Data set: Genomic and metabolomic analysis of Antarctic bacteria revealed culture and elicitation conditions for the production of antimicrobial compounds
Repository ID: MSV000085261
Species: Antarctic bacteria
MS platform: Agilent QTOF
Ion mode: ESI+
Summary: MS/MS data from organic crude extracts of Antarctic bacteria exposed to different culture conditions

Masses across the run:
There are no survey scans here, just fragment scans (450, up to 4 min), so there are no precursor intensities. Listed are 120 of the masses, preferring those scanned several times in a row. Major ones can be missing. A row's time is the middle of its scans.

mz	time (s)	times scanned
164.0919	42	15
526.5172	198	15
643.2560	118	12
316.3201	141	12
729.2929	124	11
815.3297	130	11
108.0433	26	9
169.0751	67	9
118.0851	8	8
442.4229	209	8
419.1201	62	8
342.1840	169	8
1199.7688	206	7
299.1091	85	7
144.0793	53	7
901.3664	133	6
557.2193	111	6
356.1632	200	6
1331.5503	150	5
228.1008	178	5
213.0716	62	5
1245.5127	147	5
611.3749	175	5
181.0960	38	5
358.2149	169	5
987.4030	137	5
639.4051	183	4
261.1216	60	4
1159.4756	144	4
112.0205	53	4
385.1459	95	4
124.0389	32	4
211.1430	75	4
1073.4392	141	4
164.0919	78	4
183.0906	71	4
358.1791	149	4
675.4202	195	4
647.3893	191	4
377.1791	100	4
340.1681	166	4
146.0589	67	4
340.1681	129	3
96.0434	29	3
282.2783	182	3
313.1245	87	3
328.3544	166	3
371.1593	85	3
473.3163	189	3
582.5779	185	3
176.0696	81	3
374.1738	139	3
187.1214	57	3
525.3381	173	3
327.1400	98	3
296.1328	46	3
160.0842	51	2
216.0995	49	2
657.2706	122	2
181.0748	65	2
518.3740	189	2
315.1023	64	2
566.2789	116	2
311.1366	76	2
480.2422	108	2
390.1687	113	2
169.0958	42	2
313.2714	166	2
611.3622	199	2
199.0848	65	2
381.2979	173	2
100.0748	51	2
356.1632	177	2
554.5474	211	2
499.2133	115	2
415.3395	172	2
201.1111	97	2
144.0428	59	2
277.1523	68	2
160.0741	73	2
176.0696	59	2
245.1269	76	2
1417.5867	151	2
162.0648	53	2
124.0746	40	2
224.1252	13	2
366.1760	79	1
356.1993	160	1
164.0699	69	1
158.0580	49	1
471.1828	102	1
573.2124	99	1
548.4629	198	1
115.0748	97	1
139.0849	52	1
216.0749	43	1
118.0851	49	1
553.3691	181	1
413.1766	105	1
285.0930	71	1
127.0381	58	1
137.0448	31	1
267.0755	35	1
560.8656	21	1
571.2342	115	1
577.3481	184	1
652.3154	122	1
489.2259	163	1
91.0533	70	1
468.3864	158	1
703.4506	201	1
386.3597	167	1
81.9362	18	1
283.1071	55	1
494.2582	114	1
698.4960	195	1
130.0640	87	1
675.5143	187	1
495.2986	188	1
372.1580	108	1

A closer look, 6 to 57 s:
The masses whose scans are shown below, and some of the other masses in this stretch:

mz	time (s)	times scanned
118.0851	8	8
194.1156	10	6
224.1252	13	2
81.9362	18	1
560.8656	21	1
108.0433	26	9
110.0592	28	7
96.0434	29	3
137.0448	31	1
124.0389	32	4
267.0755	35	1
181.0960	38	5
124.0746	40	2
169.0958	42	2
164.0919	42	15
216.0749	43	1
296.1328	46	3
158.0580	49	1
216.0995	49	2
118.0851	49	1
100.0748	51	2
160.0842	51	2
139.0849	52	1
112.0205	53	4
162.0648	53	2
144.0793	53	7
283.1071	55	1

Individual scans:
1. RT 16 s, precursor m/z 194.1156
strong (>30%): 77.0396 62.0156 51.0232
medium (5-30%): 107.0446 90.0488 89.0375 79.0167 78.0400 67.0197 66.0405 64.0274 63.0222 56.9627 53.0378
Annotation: Tentative composition C11H16NO2+. A better scan would help confirm this.
Assigned peaks:
  m/z 89.0375 C7H5+
  m/z 79.0167 C5H3O+
  m/z 77.0396 C6H5+
  m/z 63.0222 C5H3+
  m/z 53.0378 C4H5+
  m/z 51.0232 C4H3+

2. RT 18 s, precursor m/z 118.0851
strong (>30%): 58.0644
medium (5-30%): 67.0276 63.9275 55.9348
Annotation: Tentative composition C5H12NO2+.
Assigned peaks:
  m/z 58.0644 C3H8N+ loss of C2H4O2

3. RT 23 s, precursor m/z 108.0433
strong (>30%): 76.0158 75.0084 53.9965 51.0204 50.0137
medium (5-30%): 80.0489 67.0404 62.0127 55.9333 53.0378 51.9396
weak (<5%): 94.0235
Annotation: C6H6NO+; most likely C6H5NO as [M+H]+. No structure assigned. A better scan would help confirm this.
Assigned peaks:
  m/z 80.0489 C5H6N+ loss of CO
  m/z 53.9965 C2NO+ loss of C4H6
  m/z 53.0378 C4H5+ loss of C2HNO

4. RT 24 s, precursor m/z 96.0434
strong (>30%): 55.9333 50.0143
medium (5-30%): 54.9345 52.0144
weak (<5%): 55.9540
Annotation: Tentative composition C5H6NO+. Some main peaks are unassigned, so the spectrum may be mixed.

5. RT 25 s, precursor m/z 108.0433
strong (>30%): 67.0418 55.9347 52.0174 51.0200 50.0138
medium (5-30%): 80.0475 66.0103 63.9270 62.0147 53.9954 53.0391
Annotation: C6H6NO+; most likely C6H5NO as [M+H]+. No structure assigned.
Ranked candidates for C6H5NO [M+H]+:
  Pyridine-3-carbaldehyde, O=Cc1cccnc1 (0.17)
  something else (0.83)
Assigned peaks:
  m/z 53.0391 C4H5+ loss of C2HNO
  m/z 52.0174 C3H2N+ loss of C3H4O

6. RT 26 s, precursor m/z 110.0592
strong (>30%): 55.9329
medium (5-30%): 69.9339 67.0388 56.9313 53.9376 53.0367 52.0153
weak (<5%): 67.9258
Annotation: The ion is C6H8NO+. A better scan would help confirm this. Some main peaks are unassigned, so the spectrum may be mixed.

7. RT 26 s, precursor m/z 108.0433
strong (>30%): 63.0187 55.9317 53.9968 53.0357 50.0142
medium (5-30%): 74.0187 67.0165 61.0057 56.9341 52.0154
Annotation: The ion is C6H6NO+. A better scan would help confirm this. Some main peaks are unassigned, so the spectrum may be mixed.

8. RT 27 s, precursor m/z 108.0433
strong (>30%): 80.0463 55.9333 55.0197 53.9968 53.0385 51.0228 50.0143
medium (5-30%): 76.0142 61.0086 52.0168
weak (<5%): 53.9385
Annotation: C6H6NO+; most likely C6H5NO as [M+H]+. No structure assigned.
Assigned peaks:
  m/z 53.9968 C2NO+ loss of C4H6
  m/z 53.0385 C4H5+ loss of C2HNO
  m/z 51.0228 C4H3+ loss of C2H3NO

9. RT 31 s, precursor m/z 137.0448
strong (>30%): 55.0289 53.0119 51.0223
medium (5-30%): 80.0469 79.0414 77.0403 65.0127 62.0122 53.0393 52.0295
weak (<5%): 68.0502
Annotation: Tentative composition C5H5N4O+.
Ranked candidates for C5H4N4O [M+H]+:
  8H-purin-2-ol, Oc1ncc2c(n1)=NCN=2 (0.42)
  Allopurinol, Oc1ncnc2n[nH]cc12 (0.05)
  3H-pyrazolo[4,3-d]pyrimidin-7-ol, Oc1ncnc2c1N=NC2 (0.04)
  something else (0.49)
Assigned peaks:
  m/z 65.0127 C3HN2+ loss of C2H4N2O
  m/z 55.0289 C2H3N2+ loss of C3H2N2O
  m/z 53.0119 C2HN2+ loss of C3H4N2O

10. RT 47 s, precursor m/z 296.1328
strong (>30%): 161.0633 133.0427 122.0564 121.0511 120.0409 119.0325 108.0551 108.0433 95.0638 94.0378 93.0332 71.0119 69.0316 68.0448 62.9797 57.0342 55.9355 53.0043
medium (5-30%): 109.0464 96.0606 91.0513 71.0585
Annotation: [M+H]+ of C12H17N5O4; best candidate, uncertain: N6,N6-Dimethyladenosine, CN(C)c1ncnc2c1ncn2C1OC(CO)C(O)C1O.
Ranked candidates for C12H17N5O4 [M+H]+:
  N6,N6-Dimethyladenosine, CN(C)c1ncnc2c1ncn2C1OC(CO)C(O)C1O (0.58)
  N(6),2'-O-dimethyladenosine, CNc1ncnc2c1ncn2C1OC(CO)C(O)C1OC (0.04)
  something else (0.38)
Assigned peaks:
  m/z 121.0511 C5H5N4+
  m/z 119.0325 C4H7O4+
  m/z 108.0551 C5H6N3+
  m/z 108.0433 C6H6NO+
  m/z 93.0332 C6H5O+
  m/z 91.0513 C2H7N2O2+
  m/z 71.0585 C3H7N2+
  m/z 71.0119 C3H3O2+
  m/z 57.0342 C3H5O+

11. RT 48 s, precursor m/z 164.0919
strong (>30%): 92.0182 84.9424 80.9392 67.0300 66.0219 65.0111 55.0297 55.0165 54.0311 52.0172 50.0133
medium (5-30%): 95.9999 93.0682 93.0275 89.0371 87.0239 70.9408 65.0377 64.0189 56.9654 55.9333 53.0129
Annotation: C7H10N5+; most likely C7H9N5 as [M+H]+. No structure assigned.
Ranked candidates:
  6-dimethylaminopurine, CN(C)c1ncnc2nc[nH]c12 as [M+H]+ (0.22)
  3,9-dimethyladenine, Cn1cnc2c(N)nc[n+](C)c21 as [M]+ (0.04)
  something else (0.74)
Assigned peaks:
  m/z 67.0300 C3H3N2+ loss of C4H7N3
  m/z 64.0189 C4H2N+
  m/z 55.0297 C2H3N2+
  m/z 53.0129 C2HN2+
  m/z 52.0172 C3H2N+

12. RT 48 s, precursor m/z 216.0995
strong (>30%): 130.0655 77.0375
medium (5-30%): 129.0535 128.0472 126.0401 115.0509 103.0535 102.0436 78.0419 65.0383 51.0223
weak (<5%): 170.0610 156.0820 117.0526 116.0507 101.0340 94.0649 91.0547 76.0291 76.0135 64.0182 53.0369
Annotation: C13H14NO2+; most likely C13H13NO2 as [M+H]+. No structure assigned.
Assigned peaks:
  m/z 130.0655 C9H8N+ loss of C4H6O2
  m/z 103.0535 C8H7+
  m/z 77.0375 C6H5+
  m/z 65.0383 C5H5+
  m/z 64.0182 C4H2N+
  m/z 51.0223 C4H3+

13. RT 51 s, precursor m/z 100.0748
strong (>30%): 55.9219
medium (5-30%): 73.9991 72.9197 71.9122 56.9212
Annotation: Tentative composition C5H10NO+. Some main peaks are unassigned, so the spectrum may be mixed.

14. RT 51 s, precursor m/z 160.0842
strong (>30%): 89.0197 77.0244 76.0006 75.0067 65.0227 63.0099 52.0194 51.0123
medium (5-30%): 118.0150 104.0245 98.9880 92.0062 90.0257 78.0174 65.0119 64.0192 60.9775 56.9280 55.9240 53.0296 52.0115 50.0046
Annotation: Small ions: 64.0192 C4H2N+, 52.0194 C3H2N+. Formula: undetermined. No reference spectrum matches.

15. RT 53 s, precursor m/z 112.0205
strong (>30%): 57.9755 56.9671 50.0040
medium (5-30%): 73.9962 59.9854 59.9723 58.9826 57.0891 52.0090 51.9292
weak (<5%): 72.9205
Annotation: Likely inorganic or metal-containing ion. A better scan would help confirm this.

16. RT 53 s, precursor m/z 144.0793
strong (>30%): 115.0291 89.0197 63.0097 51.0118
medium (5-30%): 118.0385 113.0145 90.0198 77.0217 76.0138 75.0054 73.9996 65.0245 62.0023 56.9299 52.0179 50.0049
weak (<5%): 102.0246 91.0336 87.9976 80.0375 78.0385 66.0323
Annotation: The ion is C10H10N+. A better scan would help confirm this.
Assigned peaks:
  m/z 62.0023 C4N+ loss of C6H10

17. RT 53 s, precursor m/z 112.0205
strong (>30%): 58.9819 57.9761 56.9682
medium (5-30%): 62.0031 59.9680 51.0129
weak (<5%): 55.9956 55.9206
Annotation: Likely inorganic or metal-containing ion. A better scan would help confirm this.

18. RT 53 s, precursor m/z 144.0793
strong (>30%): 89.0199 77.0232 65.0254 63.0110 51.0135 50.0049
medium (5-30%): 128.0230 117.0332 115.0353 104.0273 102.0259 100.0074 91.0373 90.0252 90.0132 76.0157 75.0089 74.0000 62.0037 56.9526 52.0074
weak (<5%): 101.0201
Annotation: The ion is C10H10N+. A better scan would help confirm this. Some main peaks are unassigned, so the spectrum may be mixed.

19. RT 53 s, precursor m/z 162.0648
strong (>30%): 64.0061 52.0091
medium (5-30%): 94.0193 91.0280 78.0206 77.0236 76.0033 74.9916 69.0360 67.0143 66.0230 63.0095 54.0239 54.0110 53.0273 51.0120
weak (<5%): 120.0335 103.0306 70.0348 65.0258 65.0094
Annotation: The ion is C8H8N3O+. A better scan would help confirm this. Some main peaks are unassigned, so the spectrum may be mixed.

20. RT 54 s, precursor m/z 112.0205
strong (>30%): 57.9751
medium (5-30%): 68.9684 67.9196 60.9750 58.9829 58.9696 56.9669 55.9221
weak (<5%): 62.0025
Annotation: Likely inorganic or metal-containing ion. A better scan would help confirm this.

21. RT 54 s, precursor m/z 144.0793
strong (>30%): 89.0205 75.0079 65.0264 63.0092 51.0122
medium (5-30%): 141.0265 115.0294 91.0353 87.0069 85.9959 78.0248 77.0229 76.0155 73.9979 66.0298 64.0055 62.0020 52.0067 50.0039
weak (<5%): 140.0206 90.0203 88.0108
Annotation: The ion is C10H10N+. A better scan would help confirm this. Some main peaks are unassigned, so the spectrum may be mixed.

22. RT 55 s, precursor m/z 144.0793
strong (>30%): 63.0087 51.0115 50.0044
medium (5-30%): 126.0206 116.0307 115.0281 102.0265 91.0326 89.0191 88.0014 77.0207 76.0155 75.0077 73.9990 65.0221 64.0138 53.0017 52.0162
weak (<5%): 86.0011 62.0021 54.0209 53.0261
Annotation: The ion is C10H10N+. A better scan would help confirm this. Some main peaks are unassigned, so the spectrum may be mixed.

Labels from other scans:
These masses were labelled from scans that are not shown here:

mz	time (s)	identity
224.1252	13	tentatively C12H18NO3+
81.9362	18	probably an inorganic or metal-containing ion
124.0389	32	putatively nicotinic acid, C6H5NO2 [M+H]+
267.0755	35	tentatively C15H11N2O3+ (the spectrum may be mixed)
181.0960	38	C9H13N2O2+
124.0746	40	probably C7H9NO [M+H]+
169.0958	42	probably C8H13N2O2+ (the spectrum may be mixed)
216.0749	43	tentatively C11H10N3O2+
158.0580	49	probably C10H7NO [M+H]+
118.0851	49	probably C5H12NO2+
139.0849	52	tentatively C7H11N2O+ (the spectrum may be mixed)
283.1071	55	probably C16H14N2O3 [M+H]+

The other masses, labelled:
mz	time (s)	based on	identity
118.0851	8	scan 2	tentatively C5H12NO2+
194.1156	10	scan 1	tentatively C11H16NO2+
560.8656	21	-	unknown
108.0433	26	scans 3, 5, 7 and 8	probably C6H5NO [M+H]+
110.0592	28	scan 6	probably C6H8NO+ (the spectrum may be mixed)
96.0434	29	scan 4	tentatively C5H6NO+ (the spectrum may be mixed)
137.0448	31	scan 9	tentatively C5H5N4O+
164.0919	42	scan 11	probably C7H9N5 [M+H]+
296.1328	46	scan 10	tentatively N6,N6-Dimethyladenosine, C12H17N5O4 [M+H]+
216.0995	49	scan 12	probably C13H13NO2 [M+H]+
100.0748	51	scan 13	tentatively C5H10NO+ (the spectrum may be mixed)
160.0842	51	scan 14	unknown
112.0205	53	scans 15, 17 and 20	probably an inorganic or metal-containing ion
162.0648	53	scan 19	probably C8H8N3O+ (the spectrum may be mixed)
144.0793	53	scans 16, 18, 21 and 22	probably C10H10N+